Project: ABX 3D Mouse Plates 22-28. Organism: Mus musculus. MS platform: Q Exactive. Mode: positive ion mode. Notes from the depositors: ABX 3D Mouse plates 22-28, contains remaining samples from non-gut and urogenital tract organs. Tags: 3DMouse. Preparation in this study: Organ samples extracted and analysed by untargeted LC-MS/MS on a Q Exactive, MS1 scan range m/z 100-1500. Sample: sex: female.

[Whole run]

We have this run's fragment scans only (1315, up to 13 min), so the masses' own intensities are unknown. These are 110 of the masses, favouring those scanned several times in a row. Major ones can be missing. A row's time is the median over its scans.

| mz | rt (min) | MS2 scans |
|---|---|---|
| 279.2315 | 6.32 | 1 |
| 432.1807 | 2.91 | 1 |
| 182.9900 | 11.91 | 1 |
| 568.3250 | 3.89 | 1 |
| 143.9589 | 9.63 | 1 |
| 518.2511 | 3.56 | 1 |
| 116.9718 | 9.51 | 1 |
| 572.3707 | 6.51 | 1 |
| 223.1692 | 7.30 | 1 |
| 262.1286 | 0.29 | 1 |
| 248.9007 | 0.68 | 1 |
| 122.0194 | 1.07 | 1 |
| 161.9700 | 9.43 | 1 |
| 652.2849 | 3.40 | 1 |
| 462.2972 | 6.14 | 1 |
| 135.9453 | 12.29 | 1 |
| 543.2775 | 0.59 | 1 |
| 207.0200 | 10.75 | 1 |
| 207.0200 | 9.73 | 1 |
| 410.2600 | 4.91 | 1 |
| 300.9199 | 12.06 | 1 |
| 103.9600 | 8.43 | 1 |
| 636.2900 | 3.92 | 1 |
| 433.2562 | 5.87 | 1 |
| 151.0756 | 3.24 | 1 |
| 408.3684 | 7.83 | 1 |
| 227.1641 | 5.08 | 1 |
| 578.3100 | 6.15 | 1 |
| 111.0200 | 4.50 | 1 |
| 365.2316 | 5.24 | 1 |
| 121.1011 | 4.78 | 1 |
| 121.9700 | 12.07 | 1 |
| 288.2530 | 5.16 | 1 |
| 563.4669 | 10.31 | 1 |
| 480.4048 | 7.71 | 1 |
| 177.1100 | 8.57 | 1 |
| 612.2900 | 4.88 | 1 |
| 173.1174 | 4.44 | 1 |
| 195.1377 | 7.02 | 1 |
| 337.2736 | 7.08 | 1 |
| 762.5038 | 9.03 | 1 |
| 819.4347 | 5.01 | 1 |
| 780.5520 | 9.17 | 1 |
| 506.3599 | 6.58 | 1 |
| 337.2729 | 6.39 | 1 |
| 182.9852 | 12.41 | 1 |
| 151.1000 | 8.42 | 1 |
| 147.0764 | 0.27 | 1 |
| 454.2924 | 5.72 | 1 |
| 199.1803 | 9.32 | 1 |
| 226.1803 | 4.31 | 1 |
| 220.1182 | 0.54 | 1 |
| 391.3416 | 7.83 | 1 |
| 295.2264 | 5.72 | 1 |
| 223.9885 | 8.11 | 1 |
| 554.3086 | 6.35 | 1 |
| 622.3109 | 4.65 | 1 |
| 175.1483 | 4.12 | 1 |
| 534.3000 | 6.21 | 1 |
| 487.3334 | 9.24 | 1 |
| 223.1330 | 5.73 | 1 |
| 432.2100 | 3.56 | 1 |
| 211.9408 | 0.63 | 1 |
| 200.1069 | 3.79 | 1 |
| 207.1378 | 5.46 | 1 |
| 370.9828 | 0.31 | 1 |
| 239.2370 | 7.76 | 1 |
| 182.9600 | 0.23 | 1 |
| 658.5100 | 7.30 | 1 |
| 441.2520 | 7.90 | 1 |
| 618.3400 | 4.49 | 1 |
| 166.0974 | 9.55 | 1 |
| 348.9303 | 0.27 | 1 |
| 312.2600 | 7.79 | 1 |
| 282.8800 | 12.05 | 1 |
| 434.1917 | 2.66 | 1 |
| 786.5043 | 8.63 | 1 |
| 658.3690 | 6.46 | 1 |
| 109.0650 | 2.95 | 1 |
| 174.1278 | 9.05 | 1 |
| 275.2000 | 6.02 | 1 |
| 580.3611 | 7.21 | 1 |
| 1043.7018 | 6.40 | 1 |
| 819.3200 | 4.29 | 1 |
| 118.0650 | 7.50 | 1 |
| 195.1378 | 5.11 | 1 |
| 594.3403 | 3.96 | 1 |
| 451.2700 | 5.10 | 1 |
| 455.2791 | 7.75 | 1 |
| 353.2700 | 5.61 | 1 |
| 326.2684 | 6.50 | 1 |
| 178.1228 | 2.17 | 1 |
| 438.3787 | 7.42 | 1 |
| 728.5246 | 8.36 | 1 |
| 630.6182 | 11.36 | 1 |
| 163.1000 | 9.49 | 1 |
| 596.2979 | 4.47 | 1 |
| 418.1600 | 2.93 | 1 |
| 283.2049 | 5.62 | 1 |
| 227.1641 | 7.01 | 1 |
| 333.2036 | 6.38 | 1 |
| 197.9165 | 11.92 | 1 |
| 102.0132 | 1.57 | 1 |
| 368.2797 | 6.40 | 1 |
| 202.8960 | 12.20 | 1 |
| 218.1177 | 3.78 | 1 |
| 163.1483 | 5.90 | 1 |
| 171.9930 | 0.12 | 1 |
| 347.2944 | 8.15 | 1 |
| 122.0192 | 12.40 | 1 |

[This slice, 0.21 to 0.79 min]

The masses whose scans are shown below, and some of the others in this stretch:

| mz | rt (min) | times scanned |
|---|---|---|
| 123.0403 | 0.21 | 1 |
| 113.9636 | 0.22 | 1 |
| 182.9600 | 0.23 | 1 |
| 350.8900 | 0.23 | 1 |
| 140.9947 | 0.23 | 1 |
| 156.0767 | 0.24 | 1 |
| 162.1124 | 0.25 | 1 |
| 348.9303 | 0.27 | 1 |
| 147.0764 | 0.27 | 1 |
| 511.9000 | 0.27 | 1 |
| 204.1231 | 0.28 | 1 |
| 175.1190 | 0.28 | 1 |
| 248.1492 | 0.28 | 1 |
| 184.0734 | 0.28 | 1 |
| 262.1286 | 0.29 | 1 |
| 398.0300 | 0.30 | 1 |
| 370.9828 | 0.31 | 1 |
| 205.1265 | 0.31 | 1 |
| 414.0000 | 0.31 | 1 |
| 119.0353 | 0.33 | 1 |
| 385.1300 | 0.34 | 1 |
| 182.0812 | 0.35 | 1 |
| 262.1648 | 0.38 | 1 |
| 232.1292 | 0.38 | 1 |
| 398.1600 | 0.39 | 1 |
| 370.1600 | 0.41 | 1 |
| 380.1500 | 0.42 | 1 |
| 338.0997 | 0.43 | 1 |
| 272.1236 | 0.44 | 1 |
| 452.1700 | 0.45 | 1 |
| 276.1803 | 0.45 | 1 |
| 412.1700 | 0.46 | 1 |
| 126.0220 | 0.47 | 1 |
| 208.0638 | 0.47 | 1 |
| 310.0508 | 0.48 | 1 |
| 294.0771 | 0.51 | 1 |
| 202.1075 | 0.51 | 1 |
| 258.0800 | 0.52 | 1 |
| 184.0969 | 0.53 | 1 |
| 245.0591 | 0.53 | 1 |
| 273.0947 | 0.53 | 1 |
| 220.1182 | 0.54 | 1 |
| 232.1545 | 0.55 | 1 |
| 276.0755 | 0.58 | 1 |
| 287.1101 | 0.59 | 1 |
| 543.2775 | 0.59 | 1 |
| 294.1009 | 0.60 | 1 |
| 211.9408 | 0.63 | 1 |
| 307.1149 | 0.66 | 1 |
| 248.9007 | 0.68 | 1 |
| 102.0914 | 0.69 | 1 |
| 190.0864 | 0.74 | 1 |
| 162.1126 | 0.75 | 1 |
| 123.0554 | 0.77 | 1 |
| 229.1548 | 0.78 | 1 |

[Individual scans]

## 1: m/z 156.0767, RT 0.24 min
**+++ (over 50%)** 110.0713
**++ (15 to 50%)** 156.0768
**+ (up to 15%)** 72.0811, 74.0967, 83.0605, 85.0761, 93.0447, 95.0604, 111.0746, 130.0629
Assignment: Best structure, with high confidence: histidine, NC(Cc1c[nH]cn1)C(=O)O (C6H9N3O2, [M+H]+). Likely class: Carboxylic acids and derivatives.
Peak assignments: 72.0811: C4H10N+ | 85.0761: C4H9N2+ | 95.0604: C5H7N2+ | 110.0713: C5H8N3+ histidine immonium | 156.0768: C6H10N3O2+ precursor
Chance of each structure for C6H9N3O2 [M+H]+: 0.91 histidine, NC(Cc1c[nH]cn1)C(=O)O | 0.09 other

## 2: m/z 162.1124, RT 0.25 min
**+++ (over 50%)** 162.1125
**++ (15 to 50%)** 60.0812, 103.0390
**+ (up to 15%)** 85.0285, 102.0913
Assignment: The ion is C7H16NO3+.
Peak assignments: 60.0812: C3H10N+ | 85.0285: C4H5O2+ | 102.0913: C5H12NO+ | 103.0390: C4H7O3+ | 162.1125: C7H16NO3+ precursor

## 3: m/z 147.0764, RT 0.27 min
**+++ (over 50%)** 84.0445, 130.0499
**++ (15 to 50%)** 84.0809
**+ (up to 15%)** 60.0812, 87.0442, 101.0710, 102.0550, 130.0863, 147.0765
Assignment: Neutral formula C5H10N2O3 ([M+H]+); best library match Glutamine, SMILES C(N)(CCC(=N)O)C(=O)O. Class: Carboxylic acids and derivatives.
Peak assignments: 84.0445: C4H6NO+ | 101.0710: C4H9N2O+ | 102.0550: C4H8NO2+ | 130.0499: C5H8NO3+ | 147.0765: C5H11N2O3+ precursor

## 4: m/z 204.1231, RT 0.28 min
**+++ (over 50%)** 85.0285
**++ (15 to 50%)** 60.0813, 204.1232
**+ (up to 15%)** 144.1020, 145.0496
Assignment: The ion is C9H18NO4+. Likely class: Carboxylic acids and derivatives.
Peak assignments: 60.0813: C3H10N+ | 85.0285: C4H5O2+ | 145.0496: C6H9O4+ | 204.1232: C9H18NO4+ precursor

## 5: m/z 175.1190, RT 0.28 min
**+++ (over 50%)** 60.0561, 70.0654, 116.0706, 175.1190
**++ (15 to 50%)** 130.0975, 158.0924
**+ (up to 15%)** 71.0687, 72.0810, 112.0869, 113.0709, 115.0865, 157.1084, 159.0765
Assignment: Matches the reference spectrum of Arginine. Formula C6H14N4O2, ion [M+H]+, structure N=C(N)NCCCC(N)C(=O)O. Class: Organic acids and derivatives > Carboxylic acids and derivatives.
Peak assignments: 70.0654: C4H8N+ | 72.0810: C4H10N+ | 112.0869: C5H10N3+ | 113.0709: C5H9N2O+ | 115.0865: C5H11N2O+ | 116.0706: C5H10NO2+ from *CCCC(N)C(=O)O | 130.0975: C5H12N3O+ | 157.1084: C6H13N4O+ | 158.0924: C6H12N3O2+ | 175.1190: C6H15N4O2+ precursor

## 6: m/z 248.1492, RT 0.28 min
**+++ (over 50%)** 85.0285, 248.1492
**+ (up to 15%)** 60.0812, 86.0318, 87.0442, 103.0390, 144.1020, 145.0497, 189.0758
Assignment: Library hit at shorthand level: CAR 4:0;O | C11H21NO5 | [M+H]+. Belongs to acylcarnitine.
Peak assignments: 60.0812: C3H10N+ | 85.0285: C4H5O2+ | 103.0390: C4H7O3+ | 144.1020: C7H14NO2+ | 189.0758: C8H13O5+ | 248.1492: C11H22NO5+ precursor

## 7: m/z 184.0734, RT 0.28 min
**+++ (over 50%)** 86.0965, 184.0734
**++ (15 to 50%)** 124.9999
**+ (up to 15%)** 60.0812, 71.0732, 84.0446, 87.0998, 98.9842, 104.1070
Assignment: The ion is C5H15NO4P+. Possibly formed in the source.
Peak assignments: 60.0812: C3H10N+ | 86.0965: C5H12N+ | 124.9999: C2H6O4P+ | 184.0734: C5H15NO4P+ precursor

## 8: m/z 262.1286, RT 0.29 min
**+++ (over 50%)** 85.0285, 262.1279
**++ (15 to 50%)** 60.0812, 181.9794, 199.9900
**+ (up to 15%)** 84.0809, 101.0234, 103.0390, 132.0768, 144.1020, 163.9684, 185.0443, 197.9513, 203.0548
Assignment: Fragments are those of a acylcarnitine. Mass fits CAR 4:1;O2, C11H19NO6, as [M+H]+.
Peak assignments: 60.0812: C3H10N+ | 85.0285: C4H5O2+ | 101.0234: C4H5O3+ | 103.0390: C4H7O3+ | 144.1020: C7H14NO2+ | 203.0548: C8H11O6+ | 262.1279: C11H20NO6+ precursor

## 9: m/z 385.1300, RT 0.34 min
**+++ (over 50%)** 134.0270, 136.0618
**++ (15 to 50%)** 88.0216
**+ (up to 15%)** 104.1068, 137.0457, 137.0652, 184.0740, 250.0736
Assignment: Putatively S-adenosylhomocysteine (C14H20N6O5S, [M+H]+): Nc1ncnc2c1ncn2C1OC(CSCCC(N)C(=O)O)C(O)C1O. (5-deoxyribonucleosides).
Peak assignments: 88.0216: C3H6NS+ | 134.0270: C4H8NO2S+ from *SCCC(N)C(=O)O | 136.0618: C5H6N5+ protonated adenine | 250.0736: C9H16NO5S+ from *C1OC(CSCCC(N)C(=O)O)C(O)C1O

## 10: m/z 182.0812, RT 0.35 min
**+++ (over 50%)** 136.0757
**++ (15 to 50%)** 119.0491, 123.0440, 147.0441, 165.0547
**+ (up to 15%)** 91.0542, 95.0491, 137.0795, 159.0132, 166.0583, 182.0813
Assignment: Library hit: Tyrosine; C9H11NO3; [M+H]+; NC(Cc1ccc(O)cc1)C(=O)O. Class: Carboxylic acids and derivatives.
Peak assignments: 91.0542: C7H7+ | 95.0491: C6H7O+ | 119.0491: C8H7O+ | 123.0440: C7H7O2+ | 136.0757: C8H10NO+ | 147.0441: C9H7O2+ | 165.0547: C9H9O3+ | 182.0813: C9H12NO3+ precursor

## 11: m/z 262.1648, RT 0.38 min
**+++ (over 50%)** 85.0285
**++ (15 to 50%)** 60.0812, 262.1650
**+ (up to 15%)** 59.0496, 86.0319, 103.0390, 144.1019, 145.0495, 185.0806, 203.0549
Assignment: CAR 5:0;O, C12H23NO5, [M+H]+; acylcarnitine by its class-specific fragments.
Peak assignments: 60.0812: C3H10N+ | 85.0285: C4H5O2+ | 144.1019: C7H14NO2+ | 145.0495: C6H9O4+ | 262.1650: C12H24NO5+ precursor

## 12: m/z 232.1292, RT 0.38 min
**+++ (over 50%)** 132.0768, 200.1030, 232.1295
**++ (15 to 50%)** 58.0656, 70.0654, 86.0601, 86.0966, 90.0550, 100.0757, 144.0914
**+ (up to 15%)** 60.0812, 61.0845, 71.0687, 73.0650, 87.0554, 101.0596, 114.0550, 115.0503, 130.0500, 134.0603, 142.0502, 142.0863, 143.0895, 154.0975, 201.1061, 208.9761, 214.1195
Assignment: Ion C9H18N3O4+, likely [M+H]+ of C9H17N3O4; structure open. Likely class: Carboxylic acids and derivatives.
Peak assignments: 58.0656: C3H8N+ | 60.0812: C3H10N+ | 70.0654: C4H8N+ | 73.0650: C4H9O+ | 86.0601: C4H8NO+ | 86.0966: C5H12N+ | 87.0554: C3H7N2O+ | 90.0550: C3H8NO2+ | 100.0757: C5H10NO+ | 101.0596: C5H9O2+ | 115.0503: C4H7N2O2+ | 130.0500: C5H8NO3+ | 132.0768: C4H10N3O2+ | 134.0603: C8H8NO+ | 142.0863: C7H12NO2+ | 154.0975: C7H12N3O+ | 200.1030: C8H14N3O3+ | 214.1195: C9H16N3O3+ | 232.1295: C9H18N3O4+ precursor

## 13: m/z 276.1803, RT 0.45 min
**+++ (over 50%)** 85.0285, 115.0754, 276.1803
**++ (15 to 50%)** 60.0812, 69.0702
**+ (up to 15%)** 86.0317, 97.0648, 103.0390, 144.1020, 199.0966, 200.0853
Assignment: Lipid: CAR 6:0;O (C13H25NO5, [M+H]+).
Peak assignments: 60.0812: C3H10N+ | 69.0702: C5H9+ | 85.0285: C4H5O2+ | 97.0648: C6H9O+ | 115.0754: C6H11O2+ | 199.0966: C10H15O4+ | 276.1803: C13H26NO5+ precursor

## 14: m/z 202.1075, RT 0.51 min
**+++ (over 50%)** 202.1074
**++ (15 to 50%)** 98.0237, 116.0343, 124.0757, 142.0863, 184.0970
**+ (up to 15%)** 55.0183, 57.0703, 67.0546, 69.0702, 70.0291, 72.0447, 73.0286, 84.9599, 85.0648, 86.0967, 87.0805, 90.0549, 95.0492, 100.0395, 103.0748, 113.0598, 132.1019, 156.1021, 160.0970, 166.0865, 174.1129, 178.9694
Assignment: The ion is C9H16NO4+. Likely class: Organooxygen compounds.
Peak assignments: 55.0183: C3H3O+ | 57.0703: C4H9+ | 67.0546: C5H7+ | 69.0702: C5H9+ | 70.0291: C3H4NO+ | 72.0447: C3H6NO+ | 73.0286: C3H5O2+ | 85.0648: C5H9O+ | 86.0967: C5H12N+ | 87.0805: C5H11O+ | 90.0549: C3H8NO2+ | 95.0492: C6H7O+ | 98.0237: C4H4NO2+ | 100.0395: C4H6NO2+ | 103.0748: C5H11O2+ | 113.0598: C6H9O2+ | 116.0343: C4H6NO3+ | 124.0757: C7H10NO+ | 132.1019: C6H14NO2+ | 142.0863: C7H12NO2+ | 156.1021: C8H14NO2+ | 160.0970: C7H14NO3+ | 166.0865: C9H12NO2+ | 174.1129: C8H16NO3+ | 184.0970: C9H14NO3+ | 202.1074: C9H16NO4+ precursor

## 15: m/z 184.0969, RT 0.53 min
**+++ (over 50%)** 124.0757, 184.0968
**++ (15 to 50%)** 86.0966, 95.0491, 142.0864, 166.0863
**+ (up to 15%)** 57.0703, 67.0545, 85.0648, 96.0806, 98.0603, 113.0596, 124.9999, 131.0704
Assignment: The ion is C9H14NO3+.
Peak assignments: 57.0703: C4H9+ | 67.0545: C5H7+ | 86.0966: C5H12N+ | 95.0491: C6H7O+ | 98.0603: C5H8NO+ | 113.0596: C6H9O2+ | 124.0757: C7H10NO+ | 142.0864: C7H12NO2+ | 166.0863: C9H12NO2+ | 184.0968: C9H14NO3+ precursor

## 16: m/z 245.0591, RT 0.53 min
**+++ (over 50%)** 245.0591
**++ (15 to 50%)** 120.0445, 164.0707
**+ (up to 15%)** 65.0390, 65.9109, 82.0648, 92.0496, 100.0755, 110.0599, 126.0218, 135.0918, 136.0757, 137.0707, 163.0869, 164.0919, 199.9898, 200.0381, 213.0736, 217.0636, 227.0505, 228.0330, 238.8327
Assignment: Ion C9H13N2O4S+, likely [M+H]+ of C9H12N2O4S; structure open.
Peak assignments: 65.0390: C5H5+ | 92.0496: C6H6N+ | 110.0599: C6H8NO+ | 120.0445: C7H6NO+ | 126.0218: C2H8NO3S+ | 135.0918: C8H11N2+ | 136.0757: C8H10NO+ | 137.0707: C7H9N2O+ | 163.0869: C9H11N2O+ | 164.0707: C9H10NO2+ | 200.0381: C8H10NO3S+ | 217.0636: C8H13N2O3S+ | 228.0330: C9H10NO4S+ | 245.0591: C9H13N2O4S+ precursor

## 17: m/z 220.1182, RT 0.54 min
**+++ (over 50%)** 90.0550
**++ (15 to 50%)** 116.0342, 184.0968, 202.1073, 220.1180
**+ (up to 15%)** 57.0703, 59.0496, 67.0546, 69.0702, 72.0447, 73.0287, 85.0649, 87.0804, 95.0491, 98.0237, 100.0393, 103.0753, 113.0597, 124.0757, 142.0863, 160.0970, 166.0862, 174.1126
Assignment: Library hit: pantothenic acid; C9H17NO5; [M+H]+; CC(C)(CO)C(O)C(=O)NCCC(=O)O. Class: Organooxygen compounds.
Peak assignments: 57.0703: C4H9+ | 59.0496: C3H7O+ | 67.0546: C5H7+ | 69.0702: C5H9+ | 72.0447: C3H6NO+ | 73.0287: C3H5O2+ | 85.0649: C5H9O+ | 87.0804: C5H11O+ | 90.0550: C3H8NO2+ | 95.0491: C6H7O+ | 98.0237: C4H4NO2+ | 100.0393: C4H6NO2+ | 103.0753: C5H11O2+ from *C(O)C(C)(C)CO | 113.0597: C6H9O2+ | 116.0342: C4H6NO3+ from *C(=O)NCCC(=O)O | 124.0757: C7H10NO+ | 142.0863: C7H12NO2+ | 160.0970: C7H14NO3+ from *CNC(=O)C(O)C(C)(C)CO | 166.0862: C9H12NO2+ | 174.1126: C8H16NO3+ | 184.0968: C9H14NO3+ | 202.1073: C9H16NO4+ | 220.1180: C9H18NO5+ precursor

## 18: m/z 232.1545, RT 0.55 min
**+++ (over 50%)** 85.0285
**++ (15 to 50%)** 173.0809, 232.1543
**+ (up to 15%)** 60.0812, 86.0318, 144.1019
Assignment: acylcarnitine; CAR 4:0; C11H21NO4; [M+H]+.
Peak assignments: 60.0812: C3H10N+ | 85.0285: C4H5O2+ | 173.0809: C8H13O4+ | 232.1543: C11H22NO4+ precursor

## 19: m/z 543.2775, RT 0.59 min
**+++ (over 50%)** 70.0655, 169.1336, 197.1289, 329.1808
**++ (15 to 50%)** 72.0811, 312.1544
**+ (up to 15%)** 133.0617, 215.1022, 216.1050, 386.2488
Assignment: Ion C23H39N6O9+, likely [M+H]+ of C23H38N6O9; structure open. Likely class: Polypeptides.
Peak assignments: 70.0655: C4H8N+ | 72.0811: C4H10N+ | 133.0617: C4H9N2O3+ | 169.1336: C9H17N2O+ | 197.1289: C10H17N2O2+ | 215.1022: C9H15N2O4+
Chance of each structure for C23H38N6O9 [M+H]+: 0.20 CC(C)C(N)C(=O)NC(CC(=O)O)C(=O)N1CCCC1C(=O)NC(C(=O)NC(CC(N)=O)C(=O)O)C(C)C (in silico) | 0.80 other

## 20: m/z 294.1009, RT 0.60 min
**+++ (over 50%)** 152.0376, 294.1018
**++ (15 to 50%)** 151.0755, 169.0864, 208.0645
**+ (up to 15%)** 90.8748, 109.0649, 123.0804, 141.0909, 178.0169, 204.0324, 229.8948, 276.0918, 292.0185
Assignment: The ion is C11H20NO6S+.
Peak assignments: 109.0649: C7H9O+ | 123.0804: C8H11O+ | 141.0909: C8H13O2+ | 151.0755: C9H11O2+ | 152.0376: C4H10NO3S+ | 169.0864: C9H13O3+ | 178.0169: C5H8NO4S+ | 204.0324: C7H10NO4S+ | 208.0645: C7H14NO4S+ | 294.1018: C11H20NO6S+ precursor

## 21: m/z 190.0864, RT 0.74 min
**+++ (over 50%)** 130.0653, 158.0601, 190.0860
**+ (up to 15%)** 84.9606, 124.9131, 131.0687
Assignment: Ion C11H12NO2+, likely [M+H]+ of C11H11NO2; structure open.
Peak assignments: 130.0653: C9H8N+ | 158.0601: C10H8NO+ | 190.0860: C11H12NO2+ precursor

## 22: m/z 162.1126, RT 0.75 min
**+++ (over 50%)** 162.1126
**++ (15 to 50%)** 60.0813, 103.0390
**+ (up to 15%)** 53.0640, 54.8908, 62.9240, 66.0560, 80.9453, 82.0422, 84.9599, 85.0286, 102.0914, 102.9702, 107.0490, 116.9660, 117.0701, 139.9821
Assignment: The ion is C7H16NO3+.
Peak assignments: 60.0813: C3H10N+ | 85.0286: C4H5O2+ | 102.0914: C5H12NO+ | 103.0390: C4H7O3+ | 162.1126: C7H16NO3+ precursor

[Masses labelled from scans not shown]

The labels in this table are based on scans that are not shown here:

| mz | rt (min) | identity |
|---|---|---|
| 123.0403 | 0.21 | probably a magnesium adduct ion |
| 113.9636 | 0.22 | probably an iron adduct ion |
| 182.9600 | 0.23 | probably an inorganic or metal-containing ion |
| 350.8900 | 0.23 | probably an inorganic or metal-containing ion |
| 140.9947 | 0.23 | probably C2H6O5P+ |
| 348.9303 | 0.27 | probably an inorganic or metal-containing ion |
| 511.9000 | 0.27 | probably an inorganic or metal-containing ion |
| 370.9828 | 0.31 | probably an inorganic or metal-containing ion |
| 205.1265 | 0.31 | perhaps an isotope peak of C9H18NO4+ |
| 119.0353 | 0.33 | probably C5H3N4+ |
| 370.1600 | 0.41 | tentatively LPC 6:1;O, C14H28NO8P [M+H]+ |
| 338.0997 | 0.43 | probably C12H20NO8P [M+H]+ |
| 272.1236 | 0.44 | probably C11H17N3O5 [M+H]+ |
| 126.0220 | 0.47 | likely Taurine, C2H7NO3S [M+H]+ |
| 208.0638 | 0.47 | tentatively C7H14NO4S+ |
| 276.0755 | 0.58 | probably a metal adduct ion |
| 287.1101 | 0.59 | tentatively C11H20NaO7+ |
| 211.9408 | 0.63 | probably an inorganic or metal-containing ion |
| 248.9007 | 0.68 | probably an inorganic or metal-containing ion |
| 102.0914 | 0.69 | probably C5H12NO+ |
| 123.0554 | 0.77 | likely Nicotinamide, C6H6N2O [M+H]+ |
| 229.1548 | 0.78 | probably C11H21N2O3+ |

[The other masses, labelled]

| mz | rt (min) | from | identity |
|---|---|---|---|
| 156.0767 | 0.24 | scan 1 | histidine, C6H9N3O2 [M+H]+ |
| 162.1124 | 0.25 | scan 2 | C7H16NO3+ |
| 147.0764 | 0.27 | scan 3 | putatively Glutamine, C5H10N2O3 [M+H]+ |
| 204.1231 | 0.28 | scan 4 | C9H18NO4+ |
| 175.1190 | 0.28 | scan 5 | putatively Arginine, C6H14N4O2 [M+H]+ |
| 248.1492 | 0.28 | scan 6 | putatively CAR 4:0;O, C11H21NO5 [M+H]+ |
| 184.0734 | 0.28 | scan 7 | C5H15NO4P+ |
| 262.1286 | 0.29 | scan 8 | CAR 4:1;O2, C11H19NO6 [M+H]+ |
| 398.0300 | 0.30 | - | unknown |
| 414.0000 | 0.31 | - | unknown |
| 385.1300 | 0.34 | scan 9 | putatively S-adenosylhomocysteine, C14H20N6O5S [M+H]+ |
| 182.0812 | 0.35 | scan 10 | putatively Tyrosine, C9H11NO3 [M+H]+ |
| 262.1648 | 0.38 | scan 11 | CAR 5:0;O, C12H23NO5 [M+H]+ |
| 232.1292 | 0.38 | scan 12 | probably C9H17N3O4 [M+H]+ |
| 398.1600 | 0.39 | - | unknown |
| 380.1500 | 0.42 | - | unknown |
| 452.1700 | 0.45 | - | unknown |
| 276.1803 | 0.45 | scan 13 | CAR 6:0;O, C13H25NO5 [M+H]+ |
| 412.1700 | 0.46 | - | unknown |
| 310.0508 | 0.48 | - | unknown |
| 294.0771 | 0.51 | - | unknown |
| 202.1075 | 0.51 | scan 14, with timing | probably [M+H-H2O]+ of the molecule that gives 220.1182 (putatively pantothenic acid) |
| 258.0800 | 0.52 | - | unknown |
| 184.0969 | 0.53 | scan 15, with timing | probably [M+H-2H2O]+ of the molecule that gives 220.1182 (putatively pantothenic acid) |
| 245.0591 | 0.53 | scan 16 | probably C9H12N2O4S [M+H]+ |
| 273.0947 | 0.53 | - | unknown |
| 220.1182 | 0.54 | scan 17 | putatively pantothenic acid, C9H17NO5 [M+H]+ |
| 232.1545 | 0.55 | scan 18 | CAR 4:0, C11H21NO4 [M+H]+ |
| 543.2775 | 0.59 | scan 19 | probably C23H38N6O9 [M+H]+ |
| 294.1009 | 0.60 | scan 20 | C11H20NO6S+ |
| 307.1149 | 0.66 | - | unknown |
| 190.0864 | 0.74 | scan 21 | probably C11H11NO2 [M+H]+ |
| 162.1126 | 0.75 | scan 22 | C7H16NO3+ |

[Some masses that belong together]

- At 0.54 min, 3 masses probably come from one molecule, putatively pantothenic acid (C9H17NO5): 220.1182 [M+H]+, 202.1075 [M+H-H2O]+ and 184.0969 [M+H-2H2O]+.